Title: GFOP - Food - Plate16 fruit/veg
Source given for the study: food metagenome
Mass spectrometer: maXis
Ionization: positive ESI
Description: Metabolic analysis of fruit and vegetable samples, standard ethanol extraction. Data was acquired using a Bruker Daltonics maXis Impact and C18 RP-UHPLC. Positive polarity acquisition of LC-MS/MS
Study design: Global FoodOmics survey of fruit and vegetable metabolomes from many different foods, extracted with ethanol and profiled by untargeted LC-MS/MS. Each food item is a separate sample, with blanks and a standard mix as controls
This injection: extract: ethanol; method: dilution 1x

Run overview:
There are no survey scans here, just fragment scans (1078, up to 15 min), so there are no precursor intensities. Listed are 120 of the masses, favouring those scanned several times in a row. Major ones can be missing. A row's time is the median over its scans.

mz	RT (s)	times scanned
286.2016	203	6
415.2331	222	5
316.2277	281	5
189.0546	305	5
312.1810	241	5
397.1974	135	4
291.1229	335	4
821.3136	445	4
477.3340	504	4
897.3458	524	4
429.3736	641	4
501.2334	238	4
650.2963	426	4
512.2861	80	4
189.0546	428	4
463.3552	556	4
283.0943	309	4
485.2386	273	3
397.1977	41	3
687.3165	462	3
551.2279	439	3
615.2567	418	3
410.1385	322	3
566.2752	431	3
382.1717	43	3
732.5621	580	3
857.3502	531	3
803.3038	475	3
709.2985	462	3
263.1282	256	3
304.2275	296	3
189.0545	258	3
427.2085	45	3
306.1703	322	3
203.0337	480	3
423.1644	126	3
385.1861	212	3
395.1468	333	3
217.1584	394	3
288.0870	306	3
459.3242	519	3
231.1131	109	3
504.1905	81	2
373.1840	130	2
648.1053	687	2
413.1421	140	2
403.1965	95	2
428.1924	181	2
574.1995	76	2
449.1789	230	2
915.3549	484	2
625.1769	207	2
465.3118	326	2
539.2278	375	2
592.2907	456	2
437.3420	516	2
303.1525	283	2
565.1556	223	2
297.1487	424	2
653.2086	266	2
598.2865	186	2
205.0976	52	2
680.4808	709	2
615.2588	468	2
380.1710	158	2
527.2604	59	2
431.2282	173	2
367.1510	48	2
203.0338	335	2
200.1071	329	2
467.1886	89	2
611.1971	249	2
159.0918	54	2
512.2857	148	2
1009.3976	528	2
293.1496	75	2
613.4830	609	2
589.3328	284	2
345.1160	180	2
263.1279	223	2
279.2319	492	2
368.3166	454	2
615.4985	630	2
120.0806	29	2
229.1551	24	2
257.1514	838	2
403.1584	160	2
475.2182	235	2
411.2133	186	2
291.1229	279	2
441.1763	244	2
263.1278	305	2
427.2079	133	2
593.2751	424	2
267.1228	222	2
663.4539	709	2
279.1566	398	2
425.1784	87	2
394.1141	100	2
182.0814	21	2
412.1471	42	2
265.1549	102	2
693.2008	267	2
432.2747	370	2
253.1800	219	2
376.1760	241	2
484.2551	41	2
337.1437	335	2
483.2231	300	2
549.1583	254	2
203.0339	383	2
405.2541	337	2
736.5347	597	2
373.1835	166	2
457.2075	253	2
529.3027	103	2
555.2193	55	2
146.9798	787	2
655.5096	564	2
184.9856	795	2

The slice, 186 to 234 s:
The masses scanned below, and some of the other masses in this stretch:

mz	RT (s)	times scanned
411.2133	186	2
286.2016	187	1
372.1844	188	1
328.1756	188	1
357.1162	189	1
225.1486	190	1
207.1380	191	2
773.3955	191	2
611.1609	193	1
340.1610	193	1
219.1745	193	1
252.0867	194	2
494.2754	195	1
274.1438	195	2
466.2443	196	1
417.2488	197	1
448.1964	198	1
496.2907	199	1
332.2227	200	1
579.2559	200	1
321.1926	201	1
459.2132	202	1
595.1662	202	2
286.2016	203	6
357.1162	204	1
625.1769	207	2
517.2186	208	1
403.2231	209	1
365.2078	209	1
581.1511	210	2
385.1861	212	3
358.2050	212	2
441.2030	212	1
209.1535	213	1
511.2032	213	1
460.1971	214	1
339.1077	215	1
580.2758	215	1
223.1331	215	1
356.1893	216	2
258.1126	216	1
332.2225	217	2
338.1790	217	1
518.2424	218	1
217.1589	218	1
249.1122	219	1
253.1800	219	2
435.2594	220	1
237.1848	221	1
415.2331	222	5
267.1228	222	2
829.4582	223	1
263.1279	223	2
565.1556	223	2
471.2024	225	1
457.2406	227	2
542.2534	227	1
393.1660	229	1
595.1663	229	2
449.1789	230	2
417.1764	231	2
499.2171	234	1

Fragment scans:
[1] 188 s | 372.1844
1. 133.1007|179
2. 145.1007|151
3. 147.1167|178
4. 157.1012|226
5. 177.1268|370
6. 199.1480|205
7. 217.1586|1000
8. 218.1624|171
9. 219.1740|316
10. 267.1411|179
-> Best ion formula, uncertain: C18H30NO5S+.
Annotated peaks:
  133.1007 = C10H13+
  145.1007 = C11H13+
  147.1167 = C11H15+
  157.1012 = C12H13+
  177.1268 = C12H17O+ (C6H13NO4S lost)
  199.1480 = C15H19+
  217.1586 = C15H21O+ (C3H9NO4S lost)
  219.1740 = C15H23O+ (C3H7NO4S lost)
  267.1411 = C15H23O2S+ (C3H7NO3 lost)

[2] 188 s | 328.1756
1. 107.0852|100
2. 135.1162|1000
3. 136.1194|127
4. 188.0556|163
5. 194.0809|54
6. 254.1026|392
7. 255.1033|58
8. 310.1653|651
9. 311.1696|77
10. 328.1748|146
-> Ion C16H26NO6+, likely [M+H]+ of C16H25NO6; structure open.
Annotated peaks:
  107.0852 = C8H11+
  135.1162 = C10H15+ (C6H11NO6 lost)
  188.0556 = C7H10NO5+ (C9H16O lost)
  194.0809 = C10H12NO3+ (C6H14O3 lost)
  254.1026 = C12H16NO5+ (C4H10O lost)
  310.1653 = C16H24NO5+ (H2O lost)
  328.1748 = C16H26NO6+ (precursor)

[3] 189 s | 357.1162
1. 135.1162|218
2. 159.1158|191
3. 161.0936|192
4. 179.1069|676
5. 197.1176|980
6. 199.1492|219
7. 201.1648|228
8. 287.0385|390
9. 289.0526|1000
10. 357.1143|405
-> Losses from the precursor: C5H8 to 289.0526. Small ions: 135.1162 C10H15+.

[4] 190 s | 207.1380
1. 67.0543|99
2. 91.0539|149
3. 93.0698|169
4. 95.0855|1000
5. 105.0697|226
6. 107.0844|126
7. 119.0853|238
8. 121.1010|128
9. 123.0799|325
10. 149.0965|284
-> Composition C13H19O2+; not identified further.
Annotated peaks:
  67.0543 = C5H7+ (C8H12O2 lost)
  91.0539 = C7H7+ (C6H12O2 lost)
  93.0698 = C7H9+ (C6H10O2 lost)
  95.0855 = C7H11+ (C6H8O2 lost)
  105.0697 = C8H9+ (C5H10O2 lost)
  107.0844 = C8H11+ (C5H8O2 lost)
  119.0853 = C9H11+ (C4H8O2 lost)
  121.1010 = C9H13+ (C4H6O2 lost)
  123.0799 = C8H11O+ (C5H8O lost)
  149.0965 = C10H13O+ (C3H6O lost)

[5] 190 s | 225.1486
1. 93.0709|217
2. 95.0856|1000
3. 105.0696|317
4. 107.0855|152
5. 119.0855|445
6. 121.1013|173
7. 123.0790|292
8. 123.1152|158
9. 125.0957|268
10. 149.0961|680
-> Composition C13H21O3+; not identified further.
Annotated peaks:
  95.0856 = C7H11+ (C6H10O3 lost)
  105.0696 = C8H9+ (C5H12O3 lost)
  107.0855 = C8H11+ (C5H10O3 lost)
  119.0855 = C9H11+ (C4H10O3 lost)
  121.1013 = C9H13+ (C4H8O3 lost)
  125.0957 = C8H13O+ (C5H8O2 lost)
  149.0961 = C10H13O+ (C3H8O2 lost)

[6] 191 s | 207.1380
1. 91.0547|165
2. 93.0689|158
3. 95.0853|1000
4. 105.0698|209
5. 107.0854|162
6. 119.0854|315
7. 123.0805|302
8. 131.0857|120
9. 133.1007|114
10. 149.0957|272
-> Ion C13H19O2+, likely [M+H]+ of C13H18O2; structure open.
Annotated peaks:
  91.0547 = C7H7+ (C6H12O2 lost)
  93.0689 = C7H9+ (C6H10O2 lost)
  95.0853 = C7H11+ (C6H8O2 lost)
  105.0698 = C8H9+ (C5H10O2 lost)
  107.0854 = C8H11+ (C5H8O2 lost)
  119.0854 = C9H11+ (C4H8O2 lost)
  123.0805 = C8H11O+ (C5H8O lost)
  131.0857 = C10H11+ (C3H8O2 lost)
  133.1007 = C10H13+ (C3H6O2 lost)
  149.0957 = C10H13O+ (C3H6O lost)
Structure candidates for C13H18O2 [M+H]+, most likely first:
  4-Oxo-b-ionone, CC(=O)C=CC1=C(C)C(=O)CCC1(C)C (6%)
  3,5,5-trimethyl-4-[(E)-3-oxobut-1-enyl]cyclohex-3-en-1-one, CC(=O)C=CC1=C(C)CC(=O)CC1(C)C (4%)
  other (90%)

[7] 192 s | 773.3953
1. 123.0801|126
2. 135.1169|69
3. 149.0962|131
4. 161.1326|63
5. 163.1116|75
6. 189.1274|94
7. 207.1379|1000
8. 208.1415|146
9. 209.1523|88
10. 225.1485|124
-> Composition C38H61O16+; not identified further.
Annotated peaks:
  123.0801 = C8H11O+
  135.1169 = C10H15+
  149.0962 = C10H13O+
  161.1326 = C12H17+
  163.1116 = C11H15O+
  189.1274 = C13H17O+
  207.1379 = C13H19O2+
  225.1485 = C13H21O3+
Structure candidates for C19H30O8 [2M+H]+, most likely first:
  CC1=C(C=CC(C)O)C(C)(C)CC(OC2OC(CO)C(O)C(O)C2O)C1=O (in silico) (13%)
  Apocynoside I, CC(O)C=CC1C(COC2OC(CO)C(O)C(O)C2O)=CC(=O)CC1(C)C (5%)
  CC1=CC(=O)CC(C)(C)C1=CC(O)C(C)OC1OC(CO)C(O)C(O)C1O (4%)
  CC1=C(C=CC(C)OC2OC(CO)C(O)C(O)C2O)C(C)(C)CC(O)C1=O (4%)
  other (74%)

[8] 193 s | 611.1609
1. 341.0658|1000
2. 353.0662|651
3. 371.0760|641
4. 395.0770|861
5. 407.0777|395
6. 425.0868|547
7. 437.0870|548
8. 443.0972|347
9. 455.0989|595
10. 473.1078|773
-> Composition C27H31O16+; not identified further.
Annotated peaks:
  341.0658 = C18H13O7+
  353.0662 = C19H13O7+
  371.0760 = C19H15O8+
  443.0972 = C22H19O10+ (C5H12O6 lost)
  473.1078 = C23H21O11+ (C4H10O5 lost)

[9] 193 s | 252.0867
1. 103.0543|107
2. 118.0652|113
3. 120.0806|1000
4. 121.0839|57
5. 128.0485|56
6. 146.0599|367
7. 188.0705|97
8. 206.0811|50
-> [M+H]+ of C12H13NO5; best candidate, uncertain: n-carboxyacetyl-d-phenylalanine, O=C(O)CC(=O)NC(Cc1ccccc1)C(=O)O.
Annotated peaks:
  103.0543 = C8H7+ (C4H7NO5 lost)
  118.0652 = C8H8N+ (C4H6O5 lost)
  120.0806 = C8H10N+ (C4H4O5 lost)
  128.0485 = C9H6N+ (C3H8O5 lost)
  146.0599 = C9H8NO+ (C3H6O4 lost)
  188.0705 = C11H10NO2+ (CH2O2 + H2O lost)
  206.0811 = C11H12NO3+ (CH2O2 lost)
Structure candidates for C12H13NO5 [M+H]+, most likely first:
  n-carboxyacetyl-d-phenylalanine, O=C(O)CC(=O)NC(Cc1ccccc1)C(=O)O (52%)
  other (48%)

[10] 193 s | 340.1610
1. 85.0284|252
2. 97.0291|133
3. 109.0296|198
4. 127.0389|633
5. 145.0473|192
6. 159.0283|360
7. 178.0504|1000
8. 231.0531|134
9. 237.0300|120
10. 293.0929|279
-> Composition C13H26NO9+; not identified further.
Annotated peaks:
  85.0284 = C4H5O2+
  97.0291 = C5H5O2+
  127.0389 = C6H7O3+
  159.0283 = C6H7O5+
  178.0504 = C9H8NO3+

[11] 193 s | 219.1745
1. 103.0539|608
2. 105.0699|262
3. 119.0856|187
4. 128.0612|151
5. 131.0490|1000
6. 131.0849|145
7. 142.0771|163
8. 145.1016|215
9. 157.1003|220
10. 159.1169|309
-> Composition C15H23O+; not identified further.
Annotated peaks:
  103.0539 = C8H7+ (C7H16O lost)
  105.0699 = C8H9+ (C7H14O lost)
  119.0856 = C9H11+ (C6H12O lost)
  131.0849 = C10H11+ (C5H12O lost)
  145.1016 = C11H13+ (C4H10O lost)
  157.1003 = C12H13+
  159.1169 = C12H15+ (C3H8O lost)

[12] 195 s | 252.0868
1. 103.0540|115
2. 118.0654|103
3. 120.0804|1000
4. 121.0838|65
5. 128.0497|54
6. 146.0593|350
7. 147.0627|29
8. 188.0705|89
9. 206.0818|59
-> [M+H]+ of C12H13NO5; best candidate, uncertain: n-carboxyacetyl-d-phenylalanine, O=C(O)CC(=O)NC(Cc1ccccc1)C(=O)O.
Annotated peaks:
  103.0540 = C8H7+ (C4H7NO5 lost)
  118.0654 = C8H8N+ (C4H6O5 lost)
  120.0804 = C8H10N+ (C4H4O5 lost)
  128.0497 = C9H6N+ (C3H8O5 lost)
  146.0593 = C9H8NO+ (C3H6O4 lost)
  188.0705 = C11H10NO2+ (CH2O2 + H2O lost)
  206.0818 = C11H12NO3+ (CH2O2 lost)
Structure candidates for C12H13NO5 [M+H]+, most likely first:
  n-carboxyacetyl-d-phenylalanine, O=C(O)CC(=O)NC(Cc1ccccc1)C(=O)O (52%)
  other (48%)

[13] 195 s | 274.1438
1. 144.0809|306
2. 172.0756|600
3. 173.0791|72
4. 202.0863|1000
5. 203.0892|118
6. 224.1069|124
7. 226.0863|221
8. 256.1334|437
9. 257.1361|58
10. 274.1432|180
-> Ion C16H20NO3+, likely [M+H]+ of C16H19NO3; structure open.
Annotated peaks:
  144.0809 = C10H10N+ (C6H10O3 lost)
  172.0756 = C11H10NO+ (C5H10O2 lost)
  202.0863 = C12H12NO2+ (C4H8O lost)
  224.1069 = C15H14NO+
  226.0863 = C14H12NO2+
  256.1334 = C16H18NO2+ (H2O lost)
  274.1432 = C16H20NO3+ (precursor)
Structure candidates, most likely first:
  COc1c(CC2OC2(C)C)c(=O)n(C)c2ccccc12 as [M+H]+ (14%)
  Edulinine, COc1c(CC(O)C(C)(C)O)c(=O)n(C)c2ccccc12 as [M+H-H2O]+ (11%)
  Orijanone, COc1c(CC(=O)C(C)C)c(=O)n(C)c2ccccc12 as [M+H]+ (11%)
  COc1c2c(nc3c(C)cccc13)OC(C(C)(C)O)C2 as [M+H]+ (in silico) (6%)
  other (58%)

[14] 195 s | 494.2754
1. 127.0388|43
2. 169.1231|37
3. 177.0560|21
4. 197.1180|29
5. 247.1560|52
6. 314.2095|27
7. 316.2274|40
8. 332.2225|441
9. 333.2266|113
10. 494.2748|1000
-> Losses from the precursor: C6H10O5 to 332.2225. Small ions: 127.0388 C6H7O3+.

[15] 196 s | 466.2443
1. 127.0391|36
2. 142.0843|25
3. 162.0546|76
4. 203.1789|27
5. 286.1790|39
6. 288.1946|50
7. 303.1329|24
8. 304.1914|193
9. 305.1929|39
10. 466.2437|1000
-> Losses from the precursor: C6H10O5 to 304.1914, C6H12O6 to 286.1790. Small ions: 127.0391 C6H7O3+.

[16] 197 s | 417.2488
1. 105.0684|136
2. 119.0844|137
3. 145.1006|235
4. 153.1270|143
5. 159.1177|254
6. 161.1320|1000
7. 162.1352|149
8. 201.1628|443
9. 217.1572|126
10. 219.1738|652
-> Small ions: 161.1320 C12H17+, 153.1270 C10H17O+, 145.1006 C11H13+.

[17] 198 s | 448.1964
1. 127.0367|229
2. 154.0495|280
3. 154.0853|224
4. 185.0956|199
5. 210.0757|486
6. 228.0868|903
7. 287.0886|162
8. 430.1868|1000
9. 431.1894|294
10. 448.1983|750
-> Best ion formula, uncertain: C23H30NO8+.
Annotated peaks:
  154.0495 = C7H8NO3+
  154.0853 = C8H12NO2+
  185.0956 = C13H13O+
  210.0757 = C10H12NO4+
  228.0868 = C10H14NO5+
  430.1868 = C23H28NO7+ (H2O lost)

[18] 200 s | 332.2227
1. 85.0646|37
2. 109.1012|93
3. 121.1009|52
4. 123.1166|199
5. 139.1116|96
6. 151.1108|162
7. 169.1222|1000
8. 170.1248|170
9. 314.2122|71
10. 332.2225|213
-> Best ion formula, uncertain: C20H30NO3+.
Annotated peaks:
  109.1012 = C8H13+
  121.1009 = C9H13+
  123.1166 = C9H15+
  139.1116 = C9H15O+ (C11H15NO2 lost)
  151.1108 = C10H15O+ (C10H15NO2 lost)
  169.1222 = C10H17O2+ (C10H13NO lost)
  314.2122 = C20H28NO2+ (H2O lost)
  332.2225 = C20H30NO3+ (precursor)

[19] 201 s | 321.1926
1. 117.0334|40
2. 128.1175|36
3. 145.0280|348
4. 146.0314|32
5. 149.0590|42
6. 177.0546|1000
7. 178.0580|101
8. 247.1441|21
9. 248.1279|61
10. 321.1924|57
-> Ion C16H25N4O3+, likely [M+H]+ of C16H24N4O3; structure open.
Annotated peaks:
  145.0280 = C9H5O2+ (C7H20N4O lost)
  149.0590 = C9H9O2+ (C7H16N4O lost)
  177.0546 = C10H9O3+ (C6H16N4 lost)
  248.1279 = C14H18NO3+ (C2H7N3 lost)
  321.1924 = C16H25N4O3+ (precursor)
Structure candidates for C16H24N4O3 [M+H]+, most likely first:
  CN=C(N)NCCCCNC(=O)C=Cc1ccc(O)c(OC)c1 (in silico) (20%)
  other (80%)

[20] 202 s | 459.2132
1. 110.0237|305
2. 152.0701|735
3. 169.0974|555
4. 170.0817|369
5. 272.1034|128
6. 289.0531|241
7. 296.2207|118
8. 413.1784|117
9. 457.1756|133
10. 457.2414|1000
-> Small ions: 170.0817 C8H12NO3+, 110.0237 C5H4NO2+.

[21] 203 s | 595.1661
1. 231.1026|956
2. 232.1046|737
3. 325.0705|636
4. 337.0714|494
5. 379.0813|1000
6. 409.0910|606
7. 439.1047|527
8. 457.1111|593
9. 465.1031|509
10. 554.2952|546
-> Composition C27H31O15+; not identified further.

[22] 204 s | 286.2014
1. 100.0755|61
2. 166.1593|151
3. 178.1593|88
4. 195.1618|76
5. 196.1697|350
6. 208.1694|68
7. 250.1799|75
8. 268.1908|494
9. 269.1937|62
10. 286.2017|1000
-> Composition C15H28NO4+; not identified further.
Annotated peaks:
  100.0755 = C5H10NO+ (C10H18O3 lost)
  166.1593 = C11H20N+ (C4H8O4 lost)
  178.1593 = C12H20N+ (C3H8O4 lost)
  196.1697 = C12H22NO+ (C3H6O3 lost)
  208.1694 = C13H22NO+ (C2H6O3 lost)
  250.1799 = C15H24NO2+ (2 H2O lost)
  268.1908 = C15H26NO3+ (H2O lost)
  286.2017 = C15H28NO4+ (precursor)

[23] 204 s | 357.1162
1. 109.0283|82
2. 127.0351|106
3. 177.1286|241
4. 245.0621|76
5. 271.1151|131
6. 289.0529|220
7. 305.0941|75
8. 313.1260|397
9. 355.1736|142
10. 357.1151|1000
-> Best ion formula, uncertain: C14H22NaO9+.
Annotated peaks:
  109.0283 = C6H5O2+
  245.0621 = C8H14NaO7+ (C6H8O2 lost)
  271.1151 = C11H20NaO6+ (C3H2O3 lost)
  289.0529 = C9H14NaO9+ (C5H8 lost)
  313.1260 = C13H22NaO7+ (CO2 lost)
  357.1151 = C14H22NaO9+ (precursor)

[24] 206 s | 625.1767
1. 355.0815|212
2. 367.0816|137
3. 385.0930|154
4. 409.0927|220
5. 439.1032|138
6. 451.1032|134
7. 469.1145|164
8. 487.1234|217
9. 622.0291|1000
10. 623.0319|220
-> Composition C28H33O16+; not identified further. Much of the strong signal is not assigned to this ion.

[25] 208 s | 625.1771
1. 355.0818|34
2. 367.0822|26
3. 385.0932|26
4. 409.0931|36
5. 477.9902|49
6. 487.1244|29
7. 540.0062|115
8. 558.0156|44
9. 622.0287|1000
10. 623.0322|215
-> Composition C28H33O16+; not identified further. Much of the strong signal is not assigned to this ion.

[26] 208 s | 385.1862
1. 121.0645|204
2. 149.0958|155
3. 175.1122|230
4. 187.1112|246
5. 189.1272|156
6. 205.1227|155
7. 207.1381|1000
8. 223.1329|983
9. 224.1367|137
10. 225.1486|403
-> Ion C19H29O8+, likely [M+H]+ of C19H28O8; structure open.
Annotated peaks:
  121.0645 = C8H9O+
  149.0958 = C10H13O+
  175.1122 = C12H15O+
  187.1112 = C13H15O+ (C6H14O7 lost)
  189.1272 = C13H17O+ (C6H12O7 lost)
  205.1227 = C13H17O2+ (C6H12O6 lost)
  207.1381 = C13H19O2+ (C6H10O6 lost)
  223.1329 = C13H19O3+ (C6H10O5 lost)
  225.1486 = C13H21O3+ (C6H8O5 lost)

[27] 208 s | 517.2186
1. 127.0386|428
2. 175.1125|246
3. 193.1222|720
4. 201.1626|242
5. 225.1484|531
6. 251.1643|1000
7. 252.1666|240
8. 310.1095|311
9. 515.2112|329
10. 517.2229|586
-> Small ions: 127.0386 C6H7O3+.

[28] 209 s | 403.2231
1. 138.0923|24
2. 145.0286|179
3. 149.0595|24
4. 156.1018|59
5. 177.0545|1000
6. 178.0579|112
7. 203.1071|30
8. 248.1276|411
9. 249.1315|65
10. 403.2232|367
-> Best ion formula, uncertain: C22H31N2O5+.
Annotated peaks:
  145.0286 = C9H5O2+
  156.1018 = C8H14NO2+
  177.0545 = C10H9O3+
  248.1276 = C14H18NO3+ (C8H13NO2 lost)
  403.2232 = C22H31N2O5+ (precursor)

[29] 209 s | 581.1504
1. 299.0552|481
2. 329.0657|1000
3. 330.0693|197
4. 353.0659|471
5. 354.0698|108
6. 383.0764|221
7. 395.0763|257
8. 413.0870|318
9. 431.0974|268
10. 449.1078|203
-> Composition C26H29O15+; not identified further.
Annotated peaks:
  299.0552 = C16H11O6+
  329.0657 = C17H13O7+
  353.0659 = C19H13O7+
  383.0764 = C20H15O8+ (C6H14O7 lost)
  413.0870 = C21H17O9+ (C5H12O6 lost)
  431.0974 = C21H19O10+ (C5H10O5 lost)
  449.1078 = C21H21O11+ (C5H8O4 lost)

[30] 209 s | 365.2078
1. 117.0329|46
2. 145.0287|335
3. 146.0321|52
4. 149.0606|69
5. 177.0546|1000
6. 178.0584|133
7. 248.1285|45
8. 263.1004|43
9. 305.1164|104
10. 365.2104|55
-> Ion C19H29N2O5+, likely [M+H]+ of C19H28N2O5; structure open. Likely class: Cinnamic acids and derivatives.
Annotated peaks:
  117.0329 = C8H5O+
  145.0287 = C9H5O2+
  177.0546 = C10H9O3+ (C9H20N2O2 lost)
  248.1285 = C14H18NO3+ (C5H11NO2 lost)
  365.2104 = C19H29N2O5+ (precursor)

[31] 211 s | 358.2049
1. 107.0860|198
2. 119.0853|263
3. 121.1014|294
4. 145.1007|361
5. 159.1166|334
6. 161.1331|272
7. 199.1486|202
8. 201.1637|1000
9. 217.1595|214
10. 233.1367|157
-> Best ion formula, uncertain: C18H32NO4S+.
Annotated peaks:
  107.0860 = C8H11+
  119.0853 = C9H11+
  121.1014 = C9H13+
  145.1007 = C11H13+
  159.1166 = C12H15+
  161.1331 = C12H17+ (C6H15NO4S lost)
  199.1486 = C15H19+
  201.1637 = C15H21+

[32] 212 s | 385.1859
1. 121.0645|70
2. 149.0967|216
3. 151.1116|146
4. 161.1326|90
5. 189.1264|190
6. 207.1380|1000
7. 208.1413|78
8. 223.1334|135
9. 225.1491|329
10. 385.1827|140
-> Ion C19H29O8+, likely [M+H]+ of C19H28O8; structure open.
Annotated peaks:
  121.0645 = C8H9O+
  149.0967 = C10H13O+
  151.1116 = C10H15O+
  161.1326 = C12H17+
  189.1264 = C13H17O+ (C6H12O7 lost)
  207.1380 = C13H19O2+ (C6H10O6 lost)
  223.1334 = C13H19O3+ (C6H10O5 lost)
  225.1491 = C13H21O3+ (C6H8O5 lost)
  385.1827 = C19H29O8+ (precursor)

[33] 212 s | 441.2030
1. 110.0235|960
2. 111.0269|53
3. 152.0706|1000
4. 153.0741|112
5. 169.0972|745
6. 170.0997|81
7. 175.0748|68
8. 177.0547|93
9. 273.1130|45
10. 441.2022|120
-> Ion C24H29N2O6+, likely [M+H]+ of C24H28N2O6; structure open.
Annotated peaks:
  110.0235 = C5H4NO2+
  152.0706 = C8H10NO2+
  169.0972 = C8H13N2O2+
  175.0748 = C11H11O2+
  177.0547 = C10H9O3+
  273.1130 = C16H17O4+ (C8H12N2O2 lost)
  441.2022 = C24H29N2O6+ (precursor)

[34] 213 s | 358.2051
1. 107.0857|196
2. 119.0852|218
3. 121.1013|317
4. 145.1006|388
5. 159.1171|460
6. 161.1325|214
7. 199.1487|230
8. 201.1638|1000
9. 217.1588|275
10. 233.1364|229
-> Best ion formula, uncertain: C18H32NO4S+.
Annotated peaks:
  107.0857 = C8H11+
  119.0852 = C9H11+
  121.1013 = C9H13+
  145.1006 = C11H13+
  159.1171 = C12H15+
  161.1325 = C12H17+ (C6H15NO4S lost)
  199.1487 = C15H19+
  201.1638 = C15H21+
  217.1588 = C15H21O+
  233.1364 = C15H21S+

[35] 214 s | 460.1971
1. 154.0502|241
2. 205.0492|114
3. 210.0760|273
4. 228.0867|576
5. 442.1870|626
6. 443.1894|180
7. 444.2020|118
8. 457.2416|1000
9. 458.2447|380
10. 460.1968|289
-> Best ion formula, uncertain: C24H30NO8+.
Annotated peaks:
  154.0502 = C7H8NO3+
  205.0492 = C11H9O4+
  210.0760 = C10H12NO4+
  228.0867 = C10H14NO5+
  442.1870 = C24H28NO7+ (H2O lost)
  460.1968 = C24H30NO8+ (precursor)

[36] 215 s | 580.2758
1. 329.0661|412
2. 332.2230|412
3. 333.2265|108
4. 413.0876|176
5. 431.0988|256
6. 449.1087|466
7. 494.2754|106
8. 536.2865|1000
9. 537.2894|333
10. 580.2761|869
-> Losses from the precursor: CO2 to 536.2865, C3H2O3 to 494.2754.

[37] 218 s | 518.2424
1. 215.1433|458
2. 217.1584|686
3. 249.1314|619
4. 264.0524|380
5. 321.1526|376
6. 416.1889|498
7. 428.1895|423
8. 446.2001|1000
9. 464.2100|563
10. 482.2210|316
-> Losses from the precursor: 2 H2O to 482.2210, 3 H2O to 464.2100. Ranked ion formulas (unconfirmed): C24H40NO9S+ 0.54. Assuming C24H40NO9S+: fragments: 482.2210 C24H36NO7S+, 464.2100 C24H34NO6S+, 446.2001 C24H32NO5S+, 416.1889 C23H30NO4S+, 264.0524 C9H14NO6S+, 249.1314 C15H21OS+, 217.1584 C15H21O+, 215.1433 C15H19O+.

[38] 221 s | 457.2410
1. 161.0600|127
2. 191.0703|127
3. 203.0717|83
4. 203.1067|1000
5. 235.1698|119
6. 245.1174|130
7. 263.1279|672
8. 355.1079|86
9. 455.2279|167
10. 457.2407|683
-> Ion C21H38NaO9+, likely [M+Na]+ of C21H38O9; structure open. This scan alone may not settle the call.
Annotated peaks:
  161.0600 = C10H9O2+
  191.0703 = C11H11O3+
  203.1067 = C13H15O2+
  235.1698 = C15H23O2+
  245.1174 = C15H17O3+
  457.2407 = C21H38NaO9+ (precursor)

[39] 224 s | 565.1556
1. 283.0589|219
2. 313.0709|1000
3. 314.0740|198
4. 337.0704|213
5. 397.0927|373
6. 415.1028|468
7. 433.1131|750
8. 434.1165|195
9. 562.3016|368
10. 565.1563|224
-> Ion C26H29O14+, likely [M+H]+ of C26H28O14; structure open. Likely class: Flavonoids.
Annotated peaks:
  283.0589 = C16H11O5+
  313.0709 = C17H13O6+
  337.0704 = C19H13O6+
  397.0927 = C21H17O8+ (C5H12O6 lost)
  415.1028 = C21H19O9+ (C5H10O5 lost)
  433.1131 = C21H21O10+ (C5H8O4 lost)
  565.1563 = C26H29O14+ (precursor)
Structure candidates for C26H28O14 [M+H]+, most likely first:
  Isovitexin 2''-O-arabinoside, O=c1cc(-c2ccc(O)cc2)oc2cc(O)c(C3OC(CO)C(O)C(O)C3OC3OCC(O)C(O)C3O)c(O)c12 (10%)
  O=c1cc(-c2ccc(O)cc2)oc2c(C3OC(CO)C(O)C(O)C3OC3OCC(O)C(O)C3O)c(O)cc(O)c12 (6%)
  O=c1cc(-c2ccc(O)cc2)oc2c(C3OC(CO)C(O)C(O)C3OC3OC(CO)C(O)C3O)c(O)cc(O)c12 (4%)
  other (80%)

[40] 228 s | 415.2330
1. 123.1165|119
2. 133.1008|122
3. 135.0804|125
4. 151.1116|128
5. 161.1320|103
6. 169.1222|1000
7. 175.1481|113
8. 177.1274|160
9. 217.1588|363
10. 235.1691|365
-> Ion C21H35O8+, likely [M+H]+ of C21H34O8; structure open.
Annotated peaks:
  123.1165 = C9H15+
  133.1008 = C10H13+
  135.0804 = C9H11O+
  151.1116 = C10H15O+
  161.1320 = C12H17+
  169.1222 = C10H17O2+
  175.1481 = C13H19+
  177.1274 = C12H17O+
  217.1588 = C15H21O+ (C6H14O7 lost)
  235.1691 = C15H23O2+ (C6H12O6 lost)

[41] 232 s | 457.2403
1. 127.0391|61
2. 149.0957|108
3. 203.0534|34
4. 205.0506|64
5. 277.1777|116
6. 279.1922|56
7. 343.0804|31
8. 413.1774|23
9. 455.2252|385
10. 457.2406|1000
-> Small ions: 149.0957 C10H13O+, 127.0391 C6H7O3+.

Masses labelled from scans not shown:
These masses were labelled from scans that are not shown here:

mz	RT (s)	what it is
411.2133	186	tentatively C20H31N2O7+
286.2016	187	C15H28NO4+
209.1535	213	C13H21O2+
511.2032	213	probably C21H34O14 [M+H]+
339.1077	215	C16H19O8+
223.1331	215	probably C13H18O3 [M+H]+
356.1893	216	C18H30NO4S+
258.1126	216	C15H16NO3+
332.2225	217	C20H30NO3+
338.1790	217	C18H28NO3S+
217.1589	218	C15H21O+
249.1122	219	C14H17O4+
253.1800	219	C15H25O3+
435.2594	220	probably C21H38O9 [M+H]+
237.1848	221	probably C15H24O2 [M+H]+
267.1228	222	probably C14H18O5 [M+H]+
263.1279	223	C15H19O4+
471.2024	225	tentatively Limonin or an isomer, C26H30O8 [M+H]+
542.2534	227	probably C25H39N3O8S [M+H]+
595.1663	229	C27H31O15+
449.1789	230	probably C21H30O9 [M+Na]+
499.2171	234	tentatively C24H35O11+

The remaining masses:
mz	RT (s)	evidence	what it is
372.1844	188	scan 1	tentatively C18H30NO5S+
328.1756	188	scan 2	probably C16H25NO6 [M+H]+
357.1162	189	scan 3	unknown
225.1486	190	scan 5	C13H21O3+
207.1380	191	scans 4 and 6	probably C13H18O2 [M+H]+
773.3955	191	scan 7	C38H61O16+
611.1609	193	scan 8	C27H31O16+
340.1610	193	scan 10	C13H26NO9+
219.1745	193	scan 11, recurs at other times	C15H23O+ (perhaps background, or a peak's tail)
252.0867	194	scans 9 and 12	tentatively n-carboxyacetyl-d-phenylalanine, C12H13NO5 [M+H]+
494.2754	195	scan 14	unknown
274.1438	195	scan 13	probably C16H19NO3 [M+H]+
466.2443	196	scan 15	unknown
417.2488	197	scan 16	unknown
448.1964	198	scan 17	tentatively C23H30NO8+
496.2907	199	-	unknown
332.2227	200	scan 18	tentatively C20H30NO3+
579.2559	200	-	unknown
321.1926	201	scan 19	probably C16H24N4O3 [M+H]+
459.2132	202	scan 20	unknown
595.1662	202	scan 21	probably C27H31O15+
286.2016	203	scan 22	C15H28NO4+
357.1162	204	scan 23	tentatively C14H22NaO9+
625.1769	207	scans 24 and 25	probably C28H33O16+ (the spectrum may be mixed)
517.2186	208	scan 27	unknown
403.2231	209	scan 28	tentatively C22H31N2O5+
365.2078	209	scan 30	probably C19H28N2O5 [M+H]+
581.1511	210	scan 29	C26H29O15+
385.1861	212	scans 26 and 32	probably C19H28O8 [M+H]+
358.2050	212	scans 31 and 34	tentatively C18H32NO4S+
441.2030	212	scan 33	probably C24H28N2O6 [M+H]+
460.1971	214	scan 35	tentatively C24H30NO8+
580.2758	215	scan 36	unknown
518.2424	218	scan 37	unknown
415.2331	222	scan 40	probably C21H34O8 [M+H]+
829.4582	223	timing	probably [2M+H]+ of the molecule that gives 415.2331 (C21H34O8)
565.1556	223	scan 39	probably C26H28O14 [M+H]+
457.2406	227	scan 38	probably C21H38O9 [M+Na]+
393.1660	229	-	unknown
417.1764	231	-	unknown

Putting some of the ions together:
- At 222 s, 2 masses probably come from one molecule, C21H34O8: 415.2331 [M+H]+ and 829.4582 [2M+H]+.